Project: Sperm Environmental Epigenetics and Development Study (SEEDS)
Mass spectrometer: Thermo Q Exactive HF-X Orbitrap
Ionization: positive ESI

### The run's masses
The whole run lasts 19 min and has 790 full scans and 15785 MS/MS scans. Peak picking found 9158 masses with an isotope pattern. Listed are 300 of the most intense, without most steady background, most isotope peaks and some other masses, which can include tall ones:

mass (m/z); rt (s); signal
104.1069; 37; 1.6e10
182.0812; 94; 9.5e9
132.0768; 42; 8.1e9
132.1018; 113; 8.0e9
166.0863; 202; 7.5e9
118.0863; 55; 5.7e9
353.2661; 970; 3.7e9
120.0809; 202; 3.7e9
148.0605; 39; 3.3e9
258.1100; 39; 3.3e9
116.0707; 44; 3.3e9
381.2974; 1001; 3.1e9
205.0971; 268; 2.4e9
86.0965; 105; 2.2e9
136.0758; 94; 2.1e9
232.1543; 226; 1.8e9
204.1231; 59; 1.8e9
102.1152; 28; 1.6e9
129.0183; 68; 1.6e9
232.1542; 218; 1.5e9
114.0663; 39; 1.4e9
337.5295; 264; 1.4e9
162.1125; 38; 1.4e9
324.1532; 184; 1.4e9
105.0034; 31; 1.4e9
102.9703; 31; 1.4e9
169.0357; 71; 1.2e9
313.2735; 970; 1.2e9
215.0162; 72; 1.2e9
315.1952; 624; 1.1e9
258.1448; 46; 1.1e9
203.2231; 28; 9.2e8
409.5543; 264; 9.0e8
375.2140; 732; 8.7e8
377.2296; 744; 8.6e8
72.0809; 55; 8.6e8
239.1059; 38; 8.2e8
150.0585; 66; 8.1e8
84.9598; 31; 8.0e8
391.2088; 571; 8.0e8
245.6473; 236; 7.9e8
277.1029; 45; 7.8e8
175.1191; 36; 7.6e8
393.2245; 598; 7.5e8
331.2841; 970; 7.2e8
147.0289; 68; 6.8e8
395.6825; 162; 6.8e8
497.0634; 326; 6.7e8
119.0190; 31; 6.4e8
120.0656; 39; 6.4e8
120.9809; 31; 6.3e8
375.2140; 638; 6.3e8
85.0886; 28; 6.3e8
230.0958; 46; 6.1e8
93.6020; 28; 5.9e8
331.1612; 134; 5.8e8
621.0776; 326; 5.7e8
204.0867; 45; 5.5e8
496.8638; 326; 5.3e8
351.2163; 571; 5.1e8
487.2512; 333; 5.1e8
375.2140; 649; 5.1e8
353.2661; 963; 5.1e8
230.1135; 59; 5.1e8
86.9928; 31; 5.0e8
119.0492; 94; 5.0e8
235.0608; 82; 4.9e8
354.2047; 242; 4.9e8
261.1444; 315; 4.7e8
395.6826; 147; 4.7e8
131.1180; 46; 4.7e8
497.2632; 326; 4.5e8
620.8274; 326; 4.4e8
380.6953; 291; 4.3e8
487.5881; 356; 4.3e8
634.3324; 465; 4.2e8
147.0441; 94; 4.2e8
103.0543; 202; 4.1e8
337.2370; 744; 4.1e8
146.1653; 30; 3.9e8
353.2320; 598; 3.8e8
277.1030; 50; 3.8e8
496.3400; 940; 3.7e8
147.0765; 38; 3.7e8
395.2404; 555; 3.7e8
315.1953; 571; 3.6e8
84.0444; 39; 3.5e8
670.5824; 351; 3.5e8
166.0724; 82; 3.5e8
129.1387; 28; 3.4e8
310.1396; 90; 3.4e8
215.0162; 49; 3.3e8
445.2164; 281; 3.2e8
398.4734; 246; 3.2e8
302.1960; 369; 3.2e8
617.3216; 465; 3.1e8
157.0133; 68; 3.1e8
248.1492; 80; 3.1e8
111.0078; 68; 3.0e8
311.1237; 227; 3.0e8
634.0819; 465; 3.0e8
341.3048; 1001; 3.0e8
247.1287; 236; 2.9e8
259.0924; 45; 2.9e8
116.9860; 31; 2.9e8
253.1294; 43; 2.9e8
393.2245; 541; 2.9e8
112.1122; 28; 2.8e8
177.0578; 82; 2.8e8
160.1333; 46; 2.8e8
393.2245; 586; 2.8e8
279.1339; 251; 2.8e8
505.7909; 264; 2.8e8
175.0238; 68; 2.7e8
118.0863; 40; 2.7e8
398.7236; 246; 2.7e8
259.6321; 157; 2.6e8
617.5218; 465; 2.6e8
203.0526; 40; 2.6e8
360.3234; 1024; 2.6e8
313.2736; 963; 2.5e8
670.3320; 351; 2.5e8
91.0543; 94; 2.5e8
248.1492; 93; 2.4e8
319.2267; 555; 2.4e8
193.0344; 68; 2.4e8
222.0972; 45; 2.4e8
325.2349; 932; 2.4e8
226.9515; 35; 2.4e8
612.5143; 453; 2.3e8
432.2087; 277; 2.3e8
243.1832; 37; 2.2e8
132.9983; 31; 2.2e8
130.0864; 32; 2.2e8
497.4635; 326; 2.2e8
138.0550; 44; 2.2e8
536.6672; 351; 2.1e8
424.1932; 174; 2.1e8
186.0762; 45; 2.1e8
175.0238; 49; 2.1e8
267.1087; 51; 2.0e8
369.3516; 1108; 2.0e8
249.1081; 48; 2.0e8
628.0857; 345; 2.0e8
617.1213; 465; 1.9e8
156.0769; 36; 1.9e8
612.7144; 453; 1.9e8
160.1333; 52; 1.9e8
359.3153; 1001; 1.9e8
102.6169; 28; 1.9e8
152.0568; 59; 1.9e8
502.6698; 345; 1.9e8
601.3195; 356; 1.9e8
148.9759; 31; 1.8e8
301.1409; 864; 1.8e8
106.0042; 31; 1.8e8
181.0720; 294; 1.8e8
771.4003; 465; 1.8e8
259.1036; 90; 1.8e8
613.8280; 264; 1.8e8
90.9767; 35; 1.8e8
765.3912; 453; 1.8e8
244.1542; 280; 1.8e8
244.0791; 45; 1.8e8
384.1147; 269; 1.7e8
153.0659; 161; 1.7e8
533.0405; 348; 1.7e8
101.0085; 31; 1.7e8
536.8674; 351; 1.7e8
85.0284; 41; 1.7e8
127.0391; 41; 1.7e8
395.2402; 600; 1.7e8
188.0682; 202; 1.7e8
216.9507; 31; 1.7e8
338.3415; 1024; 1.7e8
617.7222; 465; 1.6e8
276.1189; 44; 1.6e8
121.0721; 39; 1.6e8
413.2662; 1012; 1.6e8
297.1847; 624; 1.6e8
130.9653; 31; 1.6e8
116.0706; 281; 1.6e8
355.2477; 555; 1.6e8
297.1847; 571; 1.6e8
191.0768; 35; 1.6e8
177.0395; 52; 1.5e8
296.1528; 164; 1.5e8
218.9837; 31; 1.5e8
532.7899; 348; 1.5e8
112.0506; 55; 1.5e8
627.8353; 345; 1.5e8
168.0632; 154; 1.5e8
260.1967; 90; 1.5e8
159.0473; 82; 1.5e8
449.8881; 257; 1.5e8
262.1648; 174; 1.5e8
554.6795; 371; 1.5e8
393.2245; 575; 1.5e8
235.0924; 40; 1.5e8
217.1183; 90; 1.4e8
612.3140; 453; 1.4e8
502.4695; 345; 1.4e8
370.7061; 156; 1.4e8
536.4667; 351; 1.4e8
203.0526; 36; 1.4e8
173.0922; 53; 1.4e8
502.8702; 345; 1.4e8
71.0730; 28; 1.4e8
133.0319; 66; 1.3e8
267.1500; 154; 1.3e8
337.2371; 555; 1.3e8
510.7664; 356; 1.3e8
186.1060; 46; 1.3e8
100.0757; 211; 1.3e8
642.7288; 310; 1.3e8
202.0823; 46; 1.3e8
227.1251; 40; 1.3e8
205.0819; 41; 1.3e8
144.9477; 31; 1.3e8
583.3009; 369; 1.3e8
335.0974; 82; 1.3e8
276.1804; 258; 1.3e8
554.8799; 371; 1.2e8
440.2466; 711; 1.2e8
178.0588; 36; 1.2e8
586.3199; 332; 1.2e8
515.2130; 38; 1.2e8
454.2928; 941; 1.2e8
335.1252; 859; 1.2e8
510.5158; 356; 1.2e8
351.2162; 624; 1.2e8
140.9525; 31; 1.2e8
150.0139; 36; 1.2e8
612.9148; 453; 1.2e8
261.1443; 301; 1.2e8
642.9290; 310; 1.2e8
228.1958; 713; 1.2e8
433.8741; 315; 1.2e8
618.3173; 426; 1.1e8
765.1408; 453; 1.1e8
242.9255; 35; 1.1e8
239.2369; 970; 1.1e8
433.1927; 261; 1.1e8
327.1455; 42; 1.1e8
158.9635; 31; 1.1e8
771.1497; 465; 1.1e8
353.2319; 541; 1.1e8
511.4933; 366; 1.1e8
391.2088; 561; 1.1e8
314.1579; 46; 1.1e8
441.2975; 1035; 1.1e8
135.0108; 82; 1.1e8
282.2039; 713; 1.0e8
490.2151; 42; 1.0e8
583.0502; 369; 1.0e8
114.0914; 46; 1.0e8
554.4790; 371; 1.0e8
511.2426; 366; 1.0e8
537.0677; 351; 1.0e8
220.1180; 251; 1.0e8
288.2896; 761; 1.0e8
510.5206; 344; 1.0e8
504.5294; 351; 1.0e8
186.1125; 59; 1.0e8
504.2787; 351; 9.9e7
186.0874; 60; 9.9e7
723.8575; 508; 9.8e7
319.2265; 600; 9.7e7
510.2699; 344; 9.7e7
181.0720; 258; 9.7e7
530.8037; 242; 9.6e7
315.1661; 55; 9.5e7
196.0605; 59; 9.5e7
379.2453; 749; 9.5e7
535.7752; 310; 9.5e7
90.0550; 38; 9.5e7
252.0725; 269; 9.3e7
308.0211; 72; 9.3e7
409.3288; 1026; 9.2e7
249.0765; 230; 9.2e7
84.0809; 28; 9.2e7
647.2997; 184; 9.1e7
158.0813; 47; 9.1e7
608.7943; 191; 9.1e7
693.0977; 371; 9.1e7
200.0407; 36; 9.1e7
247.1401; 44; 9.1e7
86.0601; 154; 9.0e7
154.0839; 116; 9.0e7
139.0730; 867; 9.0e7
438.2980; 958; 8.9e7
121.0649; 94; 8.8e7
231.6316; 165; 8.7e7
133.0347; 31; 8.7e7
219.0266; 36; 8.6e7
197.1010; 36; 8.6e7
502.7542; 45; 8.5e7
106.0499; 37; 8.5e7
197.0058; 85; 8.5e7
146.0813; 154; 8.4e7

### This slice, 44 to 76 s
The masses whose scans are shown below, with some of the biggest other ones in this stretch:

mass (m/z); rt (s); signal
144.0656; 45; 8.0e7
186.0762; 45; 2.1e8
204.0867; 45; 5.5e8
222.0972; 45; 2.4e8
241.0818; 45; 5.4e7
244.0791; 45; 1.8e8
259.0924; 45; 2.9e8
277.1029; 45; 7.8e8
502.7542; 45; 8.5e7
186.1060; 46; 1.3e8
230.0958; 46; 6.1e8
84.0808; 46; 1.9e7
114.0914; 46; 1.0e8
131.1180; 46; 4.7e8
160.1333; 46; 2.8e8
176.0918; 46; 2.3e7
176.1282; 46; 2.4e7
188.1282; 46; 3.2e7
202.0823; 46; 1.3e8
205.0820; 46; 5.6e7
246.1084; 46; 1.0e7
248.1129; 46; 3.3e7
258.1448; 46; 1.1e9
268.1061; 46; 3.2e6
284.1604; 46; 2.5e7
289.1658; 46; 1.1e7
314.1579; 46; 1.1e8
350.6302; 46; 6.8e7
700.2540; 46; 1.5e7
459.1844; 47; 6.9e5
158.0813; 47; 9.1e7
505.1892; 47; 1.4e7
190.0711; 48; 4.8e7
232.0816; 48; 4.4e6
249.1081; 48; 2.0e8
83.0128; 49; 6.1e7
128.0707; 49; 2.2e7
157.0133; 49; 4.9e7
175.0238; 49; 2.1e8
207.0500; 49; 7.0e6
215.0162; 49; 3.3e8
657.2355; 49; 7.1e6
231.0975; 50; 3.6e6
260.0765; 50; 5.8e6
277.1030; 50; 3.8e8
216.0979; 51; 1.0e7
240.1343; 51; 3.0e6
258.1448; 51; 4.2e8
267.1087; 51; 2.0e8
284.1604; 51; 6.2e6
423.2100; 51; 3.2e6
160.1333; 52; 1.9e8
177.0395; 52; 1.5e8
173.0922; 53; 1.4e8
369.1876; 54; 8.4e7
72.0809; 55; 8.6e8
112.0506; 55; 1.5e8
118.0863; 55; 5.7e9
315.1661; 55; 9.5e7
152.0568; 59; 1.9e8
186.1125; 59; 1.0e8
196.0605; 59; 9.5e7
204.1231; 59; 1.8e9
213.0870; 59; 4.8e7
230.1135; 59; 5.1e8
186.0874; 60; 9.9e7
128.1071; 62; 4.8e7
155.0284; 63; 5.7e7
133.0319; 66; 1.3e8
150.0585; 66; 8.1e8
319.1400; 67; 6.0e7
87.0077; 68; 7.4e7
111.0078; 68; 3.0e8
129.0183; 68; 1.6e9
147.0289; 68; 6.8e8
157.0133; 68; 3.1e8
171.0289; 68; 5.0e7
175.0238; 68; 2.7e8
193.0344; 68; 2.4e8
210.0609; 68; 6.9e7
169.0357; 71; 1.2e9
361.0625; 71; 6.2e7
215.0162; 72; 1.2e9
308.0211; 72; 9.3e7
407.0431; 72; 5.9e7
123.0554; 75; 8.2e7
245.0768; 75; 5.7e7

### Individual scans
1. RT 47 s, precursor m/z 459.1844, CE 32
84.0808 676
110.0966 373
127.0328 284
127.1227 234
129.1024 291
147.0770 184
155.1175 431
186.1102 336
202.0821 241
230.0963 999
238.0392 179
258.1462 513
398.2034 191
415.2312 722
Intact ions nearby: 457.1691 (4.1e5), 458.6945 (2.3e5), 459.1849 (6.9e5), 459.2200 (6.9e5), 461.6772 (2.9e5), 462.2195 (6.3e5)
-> Tentatively Ergothioneine, C[N+](C)(C)C(Cc1cnc([S-])[nH]1)C(=O)O (C9H15N3O2S, [2M+H]+). Another ion of the same compound would help confirm this. The spectrum may be mixed.
Peaks: 84.0808 C5H10N+; 110.0966 C7H12N+; 127.0328 C5H7N2S+; 127.1227 C7H15N2+; 129.1024 C6H13N2O+; 147.0770 C5H11N2O3+; 155.1175 C8H15N2O+; 202.0821 C7H12N3O4+

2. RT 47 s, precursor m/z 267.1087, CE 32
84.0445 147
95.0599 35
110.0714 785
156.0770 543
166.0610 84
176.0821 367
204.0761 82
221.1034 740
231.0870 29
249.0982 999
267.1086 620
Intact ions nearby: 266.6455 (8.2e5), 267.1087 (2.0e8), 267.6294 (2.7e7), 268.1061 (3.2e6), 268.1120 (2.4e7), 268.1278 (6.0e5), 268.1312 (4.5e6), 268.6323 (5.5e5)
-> Composition C11H15N4O4+; not identified further. Likely class: Carboxylic acids and derivatives.
Peaks: 84.0445 C4H6NO+; 110.0714 C5H8N3+; 156.0770 C6H10N3O2+; 166.0610 C7H8N3O2+; 176.0821 C9H10N3O+ (loss of C2H5NO3); 204.0761 C10H10N3O2+ (loss of CH5NO2); 221.1034 C10H13N4O2+ (loss of CH2O2); 249.0982 C11H13N4O3+ (loss of H2O); 267.1086 precursor

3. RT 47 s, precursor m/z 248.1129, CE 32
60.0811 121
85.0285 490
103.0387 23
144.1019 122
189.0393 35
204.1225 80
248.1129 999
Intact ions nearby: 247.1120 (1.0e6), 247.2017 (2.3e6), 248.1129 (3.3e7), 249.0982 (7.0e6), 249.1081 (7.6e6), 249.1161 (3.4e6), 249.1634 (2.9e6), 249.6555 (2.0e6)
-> Malonylcarnitine, C10H17NO6, [M+H]+, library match (level 2). SMILES C[N+](C)(C)CC(CC(=O)[O-])OC(=O)CC(=O)O In shorthand, CAR 3:1;O2. (Lipids and lipid-like molecules > Fatty Acyls).
Peaks: 60.0811 C3H10N+ protonated trimethylamine; 85.0285 C4H5O2+ acylcarnitine marker; 144.1019 C7H14NO2+ from *C(CC(=O)[O-])C[N+](C)(C)C; 204.1225 C9H18NO4+ (loss of CO2); 248.1129 precursor

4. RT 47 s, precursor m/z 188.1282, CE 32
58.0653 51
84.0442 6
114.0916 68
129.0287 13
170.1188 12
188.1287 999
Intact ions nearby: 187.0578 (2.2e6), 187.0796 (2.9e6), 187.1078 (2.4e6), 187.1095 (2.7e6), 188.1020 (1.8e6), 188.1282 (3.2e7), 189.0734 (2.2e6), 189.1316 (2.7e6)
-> Composition C9H18NO3+; not identified further.
Peaks: 58.0653 C3H8N+; 84.0442 C4H6NO+; 114.0916 C6H12NO+ (loss of C3H6O2); 188.1287 precursor

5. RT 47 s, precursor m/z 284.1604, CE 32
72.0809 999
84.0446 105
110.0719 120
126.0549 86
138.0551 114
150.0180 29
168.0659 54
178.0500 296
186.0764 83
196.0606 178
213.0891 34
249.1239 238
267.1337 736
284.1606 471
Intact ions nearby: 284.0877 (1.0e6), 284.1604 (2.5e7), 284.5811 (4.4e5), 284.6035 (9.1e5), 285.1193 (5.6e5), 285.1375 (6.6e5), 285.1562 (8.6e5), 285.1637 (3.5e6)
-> Composition C13H22N3O4+; not identified further.
Peaks: 72.0809 C4H10N+; 84.0446 C4H6NO+; 110.0719 C5H8N3+; 126.0549 C6H8NO2+; 138.0551 C7H8NO2+; 168.0659 C8H10NO3+; 186.0764 C8H12NO4+ (loss of C5H10N2); 196.0606 C9H10NO4+ (loss of C4H12N2); 249.1239 C13H17N2O3+ (loss of H2O + NH3); 267.1337 C13H19N2O4+ (loss of NH3); 284.1606 precursor

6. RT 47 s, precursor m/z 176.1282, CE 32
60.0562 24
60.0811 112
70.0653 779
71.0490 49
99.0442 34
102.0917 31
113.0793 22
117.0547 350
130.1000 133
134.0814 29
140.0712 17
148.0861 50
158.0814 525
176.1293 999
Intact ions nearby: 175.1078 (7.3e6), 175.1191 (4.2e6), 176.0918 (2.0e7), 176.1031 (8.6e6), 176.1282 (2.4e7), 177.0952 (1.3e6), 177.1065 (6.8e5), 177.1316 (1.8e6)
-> Composition C8H18NO3+; not identified further.
Chance of each structure for C8H18NO3 [M]+: [(2R)-2-hydroxy-4-methoxy-4-oxobutyl]-trimethylazanium, COC(=O)CC(O)C[N+](C)(C)C (17%); something else (83%)
Peaks: 60.0811 C3H10N+; 70.0653 C4H8N+; 71.0490 C4H7O+; 99.0442 C5H7O2+; 117.0547 C5H9O3+ (loss of C3H9N); 176.1293 precursor

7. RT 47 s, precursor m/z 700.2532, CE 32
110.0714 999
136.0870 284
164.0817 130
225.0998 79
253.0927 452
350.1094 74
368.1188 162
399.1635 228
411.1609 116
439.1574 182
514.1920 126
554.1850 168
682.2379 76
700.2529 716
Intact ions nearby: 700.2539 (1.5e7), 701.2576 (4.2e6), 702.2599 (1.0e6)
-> Small ions: 136.0870 C7H10N3+, 110.0714 C5H8N3+. Possible markers: 110.0714 (histidine immonium).

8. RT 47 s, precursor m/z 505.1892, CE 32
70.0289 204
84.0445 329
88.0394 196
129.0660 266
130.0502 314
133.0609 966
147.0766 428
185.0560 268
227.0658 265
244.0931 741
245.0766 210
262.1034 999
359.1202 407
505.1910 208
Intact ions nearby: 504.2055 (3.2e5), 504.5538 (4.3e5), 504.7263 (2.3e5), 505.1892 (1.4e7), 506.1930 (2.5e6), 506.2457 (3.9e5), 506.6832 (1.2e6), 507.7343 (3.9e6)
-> Ion C18H29N6O11+, likely [M+H]+ of C18H28N6O11; structure open. Likely class: Polypeptides.
Peaks: 70.0289 C3H4NO+; 84.0445 C4H6NO+; 88.0394 C3H6NO2+; 129.0660 C5H9N2O2+; 130.0502 C5H8NO3+; 133.0609 C4H9N2O3+; 147.0766 C5H11N2O3+; 185.0560 C7H9N2O4+; 227.0658 C9H11N2O5+; 244.0931 C9H14N3O5+; 245.0766 C9H13N2O6+; 262.1034 C9H16N3O6+; 359.1202 C13H19N4O8+; 505.1910 precursor

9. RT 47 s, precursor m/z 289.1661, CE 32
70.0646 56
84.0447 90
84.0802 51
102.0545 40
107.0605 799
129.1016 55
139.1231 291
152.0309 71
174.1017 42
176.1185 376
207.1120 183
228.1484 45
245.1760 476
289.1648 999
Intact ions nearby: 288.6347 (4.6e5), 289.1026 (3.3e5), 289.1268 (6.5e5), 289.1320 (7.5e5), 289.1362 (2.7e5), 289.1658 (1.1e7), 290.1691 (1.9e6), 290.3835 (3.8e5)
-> Precursor loses CO2 to 245.1760. Ranked ion formulas (unconfirmed): C15H21N4O2+ 0.79. If right, neutral C15H20N4O2, [M+H]+. Assuming C15H21N4O2+: peaks explained: 245.1760 C14H21N4+, 207.1120 C11H15N2O2+, 176.1185 C10H14N3+, 139.1231 C8H15N2+, 129.1016 C6H13N2O+, 107.0605 C6H7N2+, 102.0545 C4H8NO2+, 84.0802 C5H10N+, 84.0447 C4H6NO+, 70.0646 C4H8N+.

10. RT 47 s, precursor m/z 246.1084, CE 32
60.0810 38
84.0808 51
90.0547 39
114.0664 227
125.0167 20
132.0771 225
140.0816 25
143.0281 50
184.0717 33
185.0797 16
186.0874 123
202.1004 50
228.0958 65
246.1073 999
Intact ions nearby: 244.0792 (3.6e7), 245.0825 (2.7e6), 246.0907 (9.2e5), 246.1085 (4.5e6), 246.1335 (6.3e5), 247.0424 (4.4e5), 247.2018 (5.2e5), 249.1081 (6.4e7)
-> Composition C9H16N3O5+; not identified further.
Peaks: 60.0810 C3H10N+; 84.0808 C5H10N+; 90.0547 C3H8NO2+; 114.0664 C4H8N3O+; 132.0771 C4H10N3O2+; 140.0816 C6H10N3O+; 184.0717 C7H10N3O3+ (loss of C2H6O2); 186.0874 C7H12N3O3+ (loss of C2H4O2); 246.1073 precursor

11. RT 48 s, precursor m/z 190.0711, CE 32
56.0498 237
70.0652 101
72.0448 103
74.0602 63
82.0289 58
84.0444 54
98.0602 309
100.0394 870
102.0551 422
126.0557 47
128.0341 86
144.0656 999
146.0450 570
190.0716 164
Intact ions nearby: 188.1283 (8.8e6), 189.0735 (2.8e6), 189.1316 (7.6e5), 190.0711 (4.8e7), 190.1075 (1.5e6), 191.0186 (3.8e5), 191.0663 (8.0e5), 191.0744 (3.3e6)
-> Ion C7H12NO5+, likely [M+H]+ of C7H11NO5; structure open. Likely class: Carboxylic acids and derivatives.
Peaks: 56.0498 C3H6N+; 70.0652 C4H8N+; 72.0448 C3H6NO+; 74.0602 C3H8NO+; 82.0289 C4H4NO+; 84.0444 C4H6NO+; 98.0602 C5H8NO+ (loss of C2H4O4); 100.0394 C4H6NO2+ (loss of C3H6O3); 102.0551 C4H8NO2+ (loss of C3H4O3); 126.0557 C6H8NO2+ (loss of CH2O2 + H2O); 128.0341 C5H6NO3+ (loss of C2H6O2); 144.0656 C6H10NO3+ (loss of CH2O2); 146.0450 C5H8NO4+ (loss of C2H4O); 190.0716 precursor

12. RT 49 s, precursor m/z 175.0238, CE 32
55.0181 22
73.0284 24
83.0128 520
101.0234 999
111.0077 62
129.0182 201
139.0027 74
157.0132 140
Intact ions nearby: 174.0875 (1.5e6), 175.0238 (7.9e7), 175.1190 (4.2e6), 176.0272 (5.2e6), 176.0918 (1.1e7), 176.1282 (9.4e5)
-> Composition C6H7O6+; not identified further. Possibly formed in the source.
Peaks: 83.0128 C4H3O2+ (loss of C2H4O4); 101.0234 C4H5O3+ (loss of C2H2O3); 111.0077 C5H3O3+ (loss of CH2O2 + H2O); 129.0182 C5H5O4+ (loss of CH2O2); 157.0132 C6H5O5+ (loss of H2O)

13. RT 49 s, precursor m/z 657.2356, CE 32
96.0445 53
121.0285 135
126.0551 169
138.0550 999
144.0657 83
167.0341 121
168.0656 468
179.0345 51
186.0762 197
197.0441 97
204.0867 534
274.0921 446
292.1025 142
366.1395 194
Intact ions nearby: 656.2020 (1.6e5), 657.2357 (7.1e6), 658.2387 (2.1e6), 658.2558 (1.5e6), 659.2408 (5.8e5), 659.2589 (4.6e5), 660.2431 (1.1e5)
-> Ion C25H41N2O18+, likely [M+H-H2O]+ of C25H42N2O19; structure open.
Chance of each structure for C25H42N2O19 [M+H-H2O]+: Adgggg, CC(=O)NC1C(O)CC(OC2C(O)C(CO)OC(OC3C(O)C(CO)OC(O)C3NC(C)=O)C2O)(C(=O)O)OC1C(O)C(O)CO (10%); beta-Galp-(1->3)-[beta-Neup5Ac-(2->6)]-GalpNAc, CC(=O)NC1C(O)CC(OCC2OC(O)C(NC(C)=O)C(OC3OC(CO)C(O)C(O)C3O)C2O)(C(=O)O)OC1C(O)C(O)CO (9%); 3'-SLN, CC(=O)NC1C(O)OC(CO)C(OC2OC(CO)C(O)C(OC3(C(=O)O)CC(O)C(NC(C)=O)C(C(O)C(O)CO)O3)C2O)C1O (8%); CC(=O)NC1C(O)OC(COC2(C(=O)O)CC(O)C(NC(C)=O)C(C(O)C(O)CO)O2)C(OC2OC(CO)C(O)C(O)C2O)C1O (7%); something else (66%)
Peaks: 96.0445 C5H6NO+; 121.0285 C7H5O2+; 126.0551 C6H8NO2+; 138.0550 C7H8NO2+; 144.0657 C6H10NO3+; 167.0341 C8H7O4+; 168.0656 C8H10NO3+; 179.0345 C9H7O4+; 186.0762 C8H12NO4+; 197.0441 C9H9O5+; 204.0867 C8H14NO5+; 274.0921 C11H16NO7+; 292.1025 C11H18NO8+; 366.1395 C14H24NO10+

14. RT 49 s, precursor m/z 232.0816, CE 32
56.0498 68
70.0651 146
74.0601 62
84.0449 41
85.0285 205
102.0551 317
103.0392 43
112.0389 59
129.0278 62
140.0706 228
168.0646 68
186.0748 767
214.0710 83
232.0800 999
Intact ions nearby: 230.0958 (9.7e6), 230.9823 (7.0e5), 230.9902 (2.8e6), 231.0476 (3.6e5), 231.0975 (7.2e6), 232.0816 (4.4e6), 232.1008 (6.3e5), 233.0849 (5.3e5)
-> Precursor loses H2O to 214.0710. Small ions: 140.0706 C7H10NO2+, 112.0389 C5H6NO2+, 103.0392 C4H7O3+, 102.0551 C4H8NO2+, 85.0285 C4H5O2+, 84.0449 C4H6NO+, 74.0601 C3H8NO+, 70.0651 C4H8N+, 56.0498 C3H6N+. Possible markers: 70.0651 (proline immonium).

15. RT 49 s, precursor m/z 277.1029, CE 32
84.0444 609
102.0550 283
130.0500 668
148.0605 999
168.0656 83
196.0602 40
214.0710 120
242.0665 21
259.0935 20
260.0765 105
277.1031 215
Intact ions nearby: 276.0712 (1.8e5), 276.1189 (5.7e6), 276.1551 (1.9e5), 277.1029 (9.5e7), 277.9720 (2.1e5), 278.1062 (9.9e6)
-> .gamma.-Glutamyl-L-glutamic Acid, C10H16N2O7, [M+H]+, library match (level 2). SMILES C(CC(=O)O)C(NC(=O)CCC(N)C(=O)O)C(=O)O. Belongs to Organic acids and derivatives / Carboxylic acids and derivatives.
Peaks: 84.0444 C4H6NO+; 102.0550 C4H8NO2+ from *CCC(N)C(=O)O; 130.0500 C5H8NO3+ from *C(=O)CCC(N)C(=O)O; 148.0605 C5H10NO4+ from *NC(CCC(=O)O)C(=O)O; 168.0656 C8H10NO3+; 196.0602 C9H10NO4+; 214.0710 C9H12NO5+ (loss of CH5NO2); 242.0665 C10H12NO6+ (loss of H2O + NH3); 259.0935 C10H15N2O6+ (loss of H2O); 260.0765 C10H14NO7+ (loss of NH3); 277.1031 precursor

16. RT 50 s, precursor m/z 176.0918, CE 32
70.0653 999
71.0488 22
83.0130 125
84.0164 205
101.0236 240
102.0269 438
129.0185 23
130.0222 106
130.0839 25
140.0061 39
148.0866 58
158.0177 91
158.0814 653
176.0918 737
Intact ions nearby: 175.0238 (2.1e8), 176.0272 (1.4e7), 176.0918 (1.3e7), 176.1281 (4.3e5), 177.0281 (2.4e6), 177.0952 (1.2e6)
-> Ion C7H14NO4+, likely [M+H]+ of C7H13NO4; structure open. The spectrum may be mixed.
Peaks: 70.0653 C4H8N+; 83.0130 C4H3O2+; 101.0236 C4H5O3+ (loss of C3H9NO); 158.0814 C7H12NO3+ (loss of H2O); 176.0918 precursor

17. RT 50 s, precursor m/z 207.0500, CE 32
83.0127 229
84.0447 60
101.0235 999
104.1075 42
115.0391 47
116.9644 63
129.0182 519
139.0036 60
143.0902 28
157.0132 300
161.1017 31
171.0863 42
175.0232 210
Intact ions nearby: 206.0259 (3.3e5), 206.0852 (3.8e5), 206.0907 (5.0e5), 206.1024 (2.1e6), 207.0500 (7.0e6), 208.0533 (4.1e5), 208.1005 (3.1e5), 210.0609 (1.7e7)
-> Composition C7H11O7+; not identified further.
Peaks: 83.0127 C4H3O2+; 101.0235 C4H5O3+; 115.0391 C5H7O3+ (loss of C2H4O4); 129.0182 C5H5O4+ (loss of C2H6O3); 157.0132 C6H5O5+; 175.0232 C6H7O6+ (loss of CH4O)

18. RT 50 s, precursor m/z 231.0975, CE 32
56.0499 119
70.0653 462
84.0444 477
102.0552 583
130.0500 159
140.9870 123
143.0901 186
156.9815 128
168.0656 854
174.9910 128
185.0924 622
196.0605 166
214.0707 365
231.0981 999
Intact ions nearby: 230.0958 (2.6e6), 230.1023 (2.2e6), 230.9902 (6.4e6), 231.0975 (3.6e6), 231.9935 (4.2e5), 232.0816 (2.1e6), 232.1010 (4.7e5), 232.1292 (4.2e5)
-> Composition C9H15N2O5+; not identified further. Likely class: Carboxylic acids and derivatives.
Peaks: 56.0499 C3H6N+; 70.0653 C4H8N+; 84.0444 C4H6NO+; 102.0552 C4H8NO2+; 130.0500 C5H8NO3+; 168.0656 C8H10NO3+ (loss of CH5NO2); 185.0924 C8H13N2O3+ (loss of CH2O2); 196.0605 C9H10NO4+ (loss of H2O + NH3); 214.0707 C9H12NO5+ (loss of NH3); 231.0981 precursor

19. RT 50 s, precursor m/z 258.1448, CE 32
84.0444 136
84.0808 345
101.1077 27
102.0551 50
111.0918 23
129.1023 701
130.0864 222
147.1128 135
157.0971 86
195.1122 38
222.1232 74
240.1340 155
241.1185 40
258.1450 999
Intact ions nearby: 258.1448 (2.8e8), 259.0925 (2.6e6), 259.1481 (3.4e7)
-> Level 3: related to the [M+H]+ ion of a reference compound, NC(CCCCNC(=O)CCC(N)C(=O)O)C(=O)O, with -H2O (-18.0106 Da). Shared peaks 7, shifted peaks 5. Ion formula C11H20N3O4+. The formula is firmer than the structure.
Peaks: 84.0444 C4H6NO+; 84.0808 C5H10N+; 101.1077 C5H13N2+; 102.0551 C4H8NO2+; 111.0918 C6H11N2+; 129.1023 C6H13N2O+; 130.0864 C6H12NO2+; 147.1128 C6H15N2O2+; 195.1122 C10H15N2O2+ (loss of CH5NO2); 240.1340 C11H18N3O3+ (loss of H2O); 241.1185 C11H17N2O4+ (loss of NH3); 258.1450 precursor

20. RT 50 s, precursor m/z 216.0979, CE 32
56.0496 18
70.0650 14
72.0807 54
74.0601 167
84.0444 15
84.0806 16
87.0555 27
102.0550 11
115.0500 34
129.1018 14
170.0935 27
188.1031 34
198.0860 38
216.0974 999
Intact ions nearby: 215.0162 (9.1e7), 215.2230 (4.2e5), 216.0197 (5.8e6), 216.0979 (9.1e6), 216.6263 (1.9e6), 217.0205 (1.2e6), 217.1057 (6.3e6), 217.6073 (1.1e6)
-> Composition C8H14N3O4+; not identified further.
Peaks: 56.0496 C3H6N+; 70.0650 C4H8N+; 72.0807 C4H10N+; 74.0601 C3H8NO+; 84.0444 C4H6NO+; 84.0806 C5H10N+; 87.0555 C3H7N2O+; 102.0550 C4H8NO2+; 115.0500 C4H7N2O2+; 129.1018 C6H13N2O+ (loss of C2HNO3); 170.0935 C7H12N3O2+ (loss of CH2O2); 188.1031 C7H14N3O3+ (loss of CO); 216.0974 precursor

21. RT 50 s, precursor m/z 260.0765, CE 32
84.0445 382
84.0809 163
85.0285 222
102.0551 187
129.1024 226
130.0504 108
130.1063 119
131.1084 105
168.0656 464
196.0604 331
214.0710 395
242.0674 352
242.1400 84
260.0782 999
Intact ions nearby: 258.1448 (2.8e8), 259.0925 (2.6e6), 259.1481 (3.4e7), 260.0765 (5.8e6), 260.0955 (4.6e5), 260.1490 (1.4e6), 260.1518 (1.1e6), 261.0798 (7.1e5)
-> Appears at about the same time as scan 15, and together they fit one molecule, C10H16N2O7, as [M+H]+ there and [M+H-NH3]+ here. That would make the ion C10H14NO7+.
Chance of each structure: O=C(O)CCC(C(=O)O)N1C(=O)CCC1C(=O)O as [M+H]+ (in silico) (13%); 2-(1,3-dicarboxypropylamino)pentanedioic acid, O=C(O)CCC(NC(CCC(=O)O)C(=O)O)C(=O)O as [M+H-H2O]+ (5%); something else (82%)
Peaks: 84.0445 C4H6NO+; 84.0809 C5H10N+; 85.0285 C4H5O2+; 102.0551 C4H8NO2+; 130.0504 C5H8NO3+; 168.0656 C8H10NO3+ (loss of C2H4O4); 196.0604 C9H10NO4+ (loss of CH2O2 + H2O); 214.0710 C9H12NO5+ (loss of CH2O2); 260.0782 precursor

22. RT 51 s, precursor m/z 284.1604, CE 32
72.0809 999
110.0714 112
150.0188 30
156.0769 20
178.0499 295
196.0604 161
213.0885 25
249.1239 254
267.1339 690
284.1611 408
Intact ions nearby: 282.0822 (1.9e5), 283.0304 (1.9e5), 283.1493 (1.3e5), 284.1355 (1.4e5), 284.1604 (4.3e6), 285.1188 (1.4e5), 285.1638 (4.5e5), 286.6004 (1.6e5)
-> Composition C13H22N3O4+; not identified further.
Peaks: 72.0809 C4H10N+; 110.0714 C5H8N3+; 196.0604 C9H10NO4+ (loss of C4H12N2); 249.1239 C13H17N2O3+ (loss of H2O + NH3); 267.1339 C13H19N2O4+ (loss of NH3); 284.1611 precursor

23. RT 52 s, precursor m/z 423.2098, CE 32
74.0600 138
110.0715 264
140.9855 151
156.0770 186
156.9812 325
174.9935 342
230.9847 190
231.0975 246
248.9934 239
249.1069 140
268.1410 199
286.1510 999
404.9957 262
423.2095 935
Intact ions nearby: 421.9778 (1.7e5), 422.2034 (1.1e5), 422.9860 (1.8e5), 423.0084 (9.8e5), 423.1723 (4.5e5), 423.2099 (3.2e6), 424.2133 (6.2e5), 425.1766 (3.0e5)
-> Best ion formula, uncertain: C17H27N8O5+.
Chance of each structure for C17H23N7O5 [M+NH4]+: Taltirelin, CN1C(=O)CC(C(=O)NC(Cc2cnc[nH]2)C(=O)N2CCCC2C(N)=O)NC1=O (10%); something else (90%)
Peaks: 74.0600 C3H8NO+; 110.0715 C5H8N3+; 156.0770 C6H10N3O2+; 231.0975 C9H15N2O5+; 268.1410 C11H18N5O3+; 286.1510 C11H20N5O4+; 423.2095 precursor

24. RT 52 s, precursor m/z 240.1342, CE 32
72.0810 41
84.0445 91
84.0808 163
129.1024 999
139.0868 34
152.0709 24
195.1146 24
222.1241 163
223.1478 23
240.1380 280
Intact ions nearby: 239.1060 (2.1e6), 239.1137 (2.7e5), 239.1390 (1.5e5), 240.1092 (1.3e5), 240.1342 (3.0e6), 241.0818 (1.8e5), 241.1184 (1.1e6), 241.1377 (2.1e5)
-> Elutes with scan 19, which has this ion among its fragments, so it may be a piece broken off in the ion source. Going by this scan only: Composition C11H18N3O3+; not identified further. Likely class: Carboxylic acids and derivatives.
Peaks: 72.0810 C4H10N+; 84.0445 C4H6NO+; 84.0808 C5H10N+; 129.1024 C6H13N2O+; 222.1241 C11H16N3O2+ (loss of H2O)

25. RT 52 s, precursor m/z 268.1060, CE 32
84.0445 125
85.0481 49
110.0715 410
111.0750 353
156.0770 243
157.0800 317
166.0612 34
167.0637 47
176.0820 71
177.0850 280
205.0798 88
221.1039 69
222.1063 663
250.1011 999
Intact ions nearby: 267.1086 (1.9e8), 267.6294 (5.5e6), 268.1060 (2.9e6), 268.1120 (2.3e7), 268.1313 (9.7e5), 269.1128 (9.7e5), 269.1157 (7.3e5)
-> Small ions: 156.0770 C6H10N3O2+, 110.0715 C5H8N3+, 84.0445 C4H6NO+. Possible markers: 110.0715 (histidine immonium). The spectrum may be mixed.

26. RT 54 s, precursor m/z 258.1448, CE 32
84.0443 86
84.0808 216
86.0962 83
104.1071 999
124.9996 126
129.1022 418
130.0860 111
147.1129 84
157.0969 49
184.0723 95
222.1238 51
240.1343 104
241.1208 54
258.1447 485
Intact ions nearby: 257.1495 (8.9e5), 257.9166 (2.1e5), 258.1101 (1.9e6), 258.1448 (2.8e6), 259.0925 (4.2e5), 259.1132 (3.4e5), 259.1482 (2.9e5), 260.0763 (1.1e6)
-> Ion C11H20N3O4+, likely [M+H]+ of C11H19N3O4; structure open. Likely class: Carboxylic acids and derivatives.
Chance of each structure: NC(CCC(=O)NC1CCCCNC1=O)C(=O)O as [M+H]+ (in silico) (15%); gamma-Glutamyllysine, NCCCCC(NC(=O)CCC(N)C(=O)O)C(=O)O as [M+H-H2O]+ (4%); 4-amino-5-oxo-5-[(2-oxoazepan-3-yl)amino]pentanoic acid, NC(CCC(=O)O)C(=O)NC1CCCCNC1=O as [M+H]+ (3%); something else (78%)
Peaks: 84.0443 C4H6NO+; 84.0808 C5H10N+; 86.0962 C5H12N+; 104.1071 C5H14NO+; 129.1022 C6H13N2O+; 130.0860 C6H12NO2+; 147.1129 C6H15N2O2+; 157.0969 C7H13N2O2+; 222.1238 C11H16N3O2+ (loss of 2 H2O); 240.1343 C11H18N3O3+ (loss of H2O); 258.1447 precursor

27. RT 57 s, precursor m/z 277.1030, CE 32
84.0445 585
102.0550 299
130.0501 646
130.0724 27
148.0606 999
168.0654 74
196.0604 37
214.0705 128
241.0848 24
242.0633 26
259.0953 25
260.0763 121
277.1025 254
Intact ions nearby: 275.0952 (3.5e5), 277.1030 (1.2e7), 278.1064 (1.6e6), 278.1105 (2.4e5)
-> Level 2: .gamma.-Glutamyl-L-glutamic Acid | C10H16N2O7 | [M+H]+ | C(CC(NC(=O)CCC(N)C(=O)O)C(=O)O)C(=O)O. Compound class: Organic acids and derivatives > Carboxylic acids and derivatives.
Peaks: 84.0445 C4H6NO+; 102.0550 C4H8NO2+ from *CCC(N)C(=O)O; 130.0501 C5H8NO3+ from *C(=O)CCC(N)C(=O)O; 148.0606 C5H10NO4+ from *NC(CCC(=O)O)C(=O)O; 168.0654 C8H10NO3+; 196.0604 C9H10NO4+; 214.0705 C9H12NO5+ (loss of CH5NO2); 260.0763 C10H14NO7+ (loss of NH3); 277.1025 precursor

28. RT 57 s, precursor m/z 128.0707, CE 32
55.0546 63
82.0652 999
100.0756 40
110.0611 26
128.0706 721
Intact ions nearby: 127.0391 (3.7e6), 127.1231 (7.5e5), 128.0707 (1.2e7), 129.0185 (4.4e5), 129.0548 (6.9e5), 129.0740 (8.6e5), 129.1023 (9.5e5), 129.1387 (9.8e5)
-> Composition C6H10NO2+; not identified further.
Peaks: 55.0546 C4H7+ (loss of C2H3NO2); 82.0652 C5H8N+ (loss of CH2O2); 100.0756 C5H10NO+ (loss of CO); 128.0706 precursor

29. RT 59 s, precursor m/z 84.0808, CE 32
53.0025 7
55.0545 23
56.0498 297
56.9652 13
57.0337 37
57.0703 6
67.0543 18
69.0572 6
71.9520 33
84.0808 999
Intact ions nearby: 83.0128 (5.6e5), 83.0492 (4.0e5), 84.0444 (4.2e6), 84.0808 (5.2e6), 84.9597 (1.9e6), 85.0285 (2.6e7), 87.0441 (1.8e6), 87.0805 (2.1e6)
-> Composition C5H10N+; not identified further.
Chance of each structure: Prolinol, OCC1CCCN1 as [M+H-H2O]+ (7%); piperidin-3-ol, OC1CCCNC1 as [M+H-H2O]+ (7%); Tetrahydropyridine, C1=CNCCC1 as [M+H]+ (5%); something else (81%)
Peaks: 55.0545 C4H7+ (loss of CH3N); 56.0498 C3H6N+ (loss of C2H4); 67.0543 C5H7+ (loss of NH3); 84.0808 precursor

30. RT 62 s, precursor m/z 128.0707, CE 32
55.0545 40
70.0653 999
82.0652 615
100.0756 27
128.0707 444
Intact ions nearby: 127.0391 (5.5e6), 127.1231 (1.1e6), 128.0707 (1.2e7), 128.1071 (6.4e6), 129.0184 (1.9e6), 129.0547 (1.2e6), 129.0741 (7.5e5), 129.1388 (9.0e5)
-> Composition C6H10NO2+; not identified further.
Peaks: 55.0545 C4H7+ (loss of C2H3NO2); 70.0653 C4H8N+ (loss of C2H2O2); 82.0652 C5H8N+ (loss of CH2O2); 128.0707 precursor

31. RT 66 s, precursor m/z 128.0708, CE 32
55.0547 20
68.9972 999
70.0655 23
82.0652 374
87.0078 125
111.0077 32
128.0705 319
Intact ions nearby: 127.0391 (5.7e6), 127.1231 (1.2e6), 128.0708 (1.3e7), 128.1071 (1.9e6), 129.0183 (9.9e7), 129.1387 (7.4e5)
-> Ion C6H10NO2+, likely [M+H]+ of C6H9NO2; structure open.
Peaks: 68.9972 C3HO2+ (loss of C3H9N); 82.0652 C5H8N+ (loss of CH2O2); 128.0705 precursor

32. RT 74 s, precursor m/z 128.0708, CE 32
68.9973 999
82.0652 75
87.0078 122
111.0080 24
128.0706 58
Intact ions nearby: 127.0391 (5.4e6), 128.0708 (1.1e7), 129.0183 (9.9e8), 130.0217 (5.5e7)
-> Composition C6H10NO2+; not identified further.
Peaks: 68.9973 C3HO2+ (loss of C3H9N); 82.0652 C5H8N+ (loss of CH2O2); 128.0706 precursor

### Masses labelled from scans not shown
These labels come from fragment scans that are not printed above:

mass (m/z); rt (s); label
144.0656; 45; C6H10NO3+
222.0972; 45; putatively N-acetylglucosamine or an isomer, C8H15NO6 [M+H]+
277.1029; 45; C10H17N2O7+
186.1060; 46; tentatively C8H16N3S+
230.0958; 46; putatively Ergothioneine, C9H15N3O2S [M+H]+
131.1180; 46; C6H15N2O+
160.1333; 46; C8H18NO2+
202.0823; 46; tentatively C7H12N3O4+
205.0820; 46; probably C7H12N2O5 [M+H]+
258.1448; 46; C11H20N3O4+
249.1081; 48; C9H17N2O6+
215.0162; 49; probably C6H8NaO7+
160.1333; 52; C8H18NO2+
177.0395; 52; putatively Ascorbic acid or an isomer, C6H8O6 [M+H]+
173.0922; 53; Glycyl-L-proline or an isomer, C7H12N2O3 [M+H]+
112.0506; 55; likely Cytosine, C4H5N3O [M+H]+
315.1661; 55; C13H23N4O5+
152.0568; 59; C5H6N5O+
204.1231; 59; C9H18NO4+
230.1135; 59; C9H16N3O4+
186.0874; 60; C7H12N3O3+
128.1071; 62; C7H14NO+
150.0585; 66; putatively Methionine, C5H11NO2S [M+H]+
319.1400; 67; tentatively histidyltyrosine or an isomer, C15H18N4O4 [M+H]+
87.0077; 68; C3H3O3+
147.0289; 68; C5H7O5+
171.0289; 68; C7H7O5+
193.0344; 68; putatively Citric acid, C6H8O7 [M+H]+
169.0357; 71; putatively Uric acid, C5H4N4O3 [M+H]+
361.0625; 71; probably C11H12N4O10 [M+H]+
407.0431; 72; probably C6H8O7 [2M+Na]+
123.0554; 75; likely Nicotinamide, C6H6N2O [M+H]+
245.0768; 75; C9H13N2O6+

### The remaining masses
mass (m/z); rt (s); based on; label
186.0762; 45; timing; probably [M+H-2H2O]+ of the molecule that gives 222.0972 (putatively N-acetylglucosamine or an isomer)
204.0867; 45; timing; probably [M+H-H2O]+ of the molecule that gives 222.0972 (putatively N-acetylglucosamine or an isomer)
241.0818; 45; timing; probably [M+H-2H2O]+ of the molecule that gives 277.1029 (C10H16N2O7)
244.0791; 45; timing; probably [M+Na]+ of the molecule that gives 222.0972 (putatively N-acetylglucosamine or an isomer)
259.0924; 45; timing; probably [M+H-H2O]+ of the molecule that gives 277.1029 (C10H16N2O7)
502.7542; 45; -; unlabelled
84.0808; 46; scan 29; C5H10N+
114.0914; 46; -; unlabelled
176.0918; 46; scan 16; probably C7H13NO4 [M+H]+ (the spectrum may be mixed)
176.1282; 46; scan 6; C8H18NO3+
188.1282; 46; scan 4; C9H18NO3+
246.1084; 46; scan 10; C9H16N3O5+
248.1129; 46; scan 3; putatively Malonylcarnitine, C10H17NO6 [M+H]+
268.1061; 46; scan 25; unlabelled
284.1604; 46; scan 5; C13H22N3O4+
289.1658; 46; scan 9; unlabelled
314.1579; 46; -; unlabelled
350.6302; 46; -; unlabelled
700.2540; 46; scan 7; unlabelled
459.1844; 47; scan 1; tentatively Ergothioneine, C9H15N3O2S [2M+H]+ (the spectrum may be mixed)
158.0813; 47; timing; probably [M+H-H2O]+ of the molecule that gives 176.0918 (C7H13NO4)
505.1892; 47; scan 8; probably C18H28N6O11 [M+H]+
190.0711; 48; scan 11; probably C7H11NO5 [M+H]+
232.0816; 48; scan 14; unlabelled
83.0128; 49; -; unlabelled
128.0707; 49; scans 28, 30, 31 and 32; probably C6H9NO2 [M+H]+
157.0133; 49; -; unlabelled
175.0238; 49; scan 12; C6H7O6+
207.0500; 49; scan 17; C7H11O7+
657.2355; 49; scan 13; probably C25H42N2O19 [M+H-H2O]+
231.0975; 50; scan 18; C9H15N2O5+
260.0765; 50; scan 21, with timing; probably [M+H-NH3]+ of the molecule that gives 277.1030 (putatively .gamma.-Glutamyl-L-glutamic Acid)
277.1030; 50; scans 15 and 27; putatively .gamma.-Glutamyl-L-glutamic Acid, C10H16N2O7 [M+H]+
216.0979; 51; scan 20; C8H14N3O4+
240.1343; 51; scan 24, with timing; probably [M+H-H2O]+ of the molecule that gives 258.1448 (C11H19N3O4)
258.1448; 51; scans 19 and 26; probably C11H19N3O4 [M+H]+
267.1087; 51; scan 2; C11H15N4O4+
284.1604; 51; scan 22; C13H22N3O4+
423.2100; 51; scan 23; tentatively C17H27N8O5+
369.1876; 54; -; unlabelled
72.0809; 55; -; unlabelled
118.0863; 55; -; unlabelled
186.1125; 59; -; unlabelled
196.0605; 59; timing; probably [M+H-NH3]+ of the molecule that gives 230.1135 (C9H12N2O4)
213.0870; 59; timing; probably [M+H]+ of the molecule that gives 230.1135 (C9H12N2O4)
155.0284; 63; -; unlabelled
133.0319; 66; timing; probably [M+H-NH3]+ of the molecule that gives 150.0585 (putatively Methionine)
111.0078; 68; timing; probably [M+H-2H2O]+ of the molecule that gives 147.0289 (C5H6O5)
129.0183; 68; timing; probably [M+H-H2O]+ of the molecule that gives 147.0289 (C5H6O5)
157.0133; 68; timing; probably [M+H-2H2O]+ of the molecule that gives 193.0344 (putatively Citric acid)
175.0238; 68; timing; probably [M+H-H2O]+ of the molecule that gives 193.0344 (putatively Citric acid)
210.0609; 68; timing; probably [M+NH4]+ of the molecule that gives 193.0344 (putatively Citric acid)
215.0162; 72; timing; probably [M+Na]+ of the molecule that gives 407.0431 (C6H8O7)
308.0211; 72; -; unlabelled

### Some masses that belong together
- At 45 s, 4 masses probably come from one molecule, putatively N-acetylglucosamine or an isomer (C8H15NO6): 222.0972 [M+H]+, 244.0791 [M+Na]+, 204.0867 [M+H-H2O]+ and 186.0762 [M+H-2H2O]+.
- At 45 s, 3 masses probably come from one molecule, C10H16N2O7: 277.1029 [M+H]+, 259.0924 [M+H-H2O]+ and 241.0818 [M+H-2H2O]+.
- At 46 s, 2 masses probably come from one molecule, C7H13NO4: 176.0918 [M+H]+ and 158.0813 [M+H-H2O]+.
- At 50 s, 2 masses probably come from one molecule, putatively .gamma.-Glutamyl-L-glutamic Acid (C10H16N2O7): 277.1030 [M+H]+ and 260.0765 [M+H-NH3]+.
- At 51 s, 2 masses probably come from one molecule, C11H19N3O4: 258.1448 [M+H]+ and 240.1343 [M+H-H2O]+.
- At 59 s, 3 masses probably come from one molecule, C9H12N2O4: 230.1135 [M+NH4]+, 213.0870 [M+H]+ and 196.0605 [M+H-NH3]+.
- At 66 s, 2 masses probably come from one molecule, putatively Methionine (C5H11NO2S): 150.0585 [M+H]+ and 133.0319 [M+H-NH3]+.
- At 68 s, 4 masses probably come from one molecule, putatively Citric acid (C6H8O7): 193.0344 [M+H]+, 210.0609 [M+NH4]+, 175.0238 [M+H-H2O]+ and 157.0133 [M+H-2H2O]+.
- At 68 s, 3 masses probably come from one molecule, C5H6O5: 147.0289 [M+H]+, 129.0183 [M+H-H2O]+ and 111.0078 [M+H-2H2O]+.
- At 72 s, 2 masses probably come from one molecule, C6H8O7: 407.0431 [2M+Na]+ and 215.0162 [M+Na]+.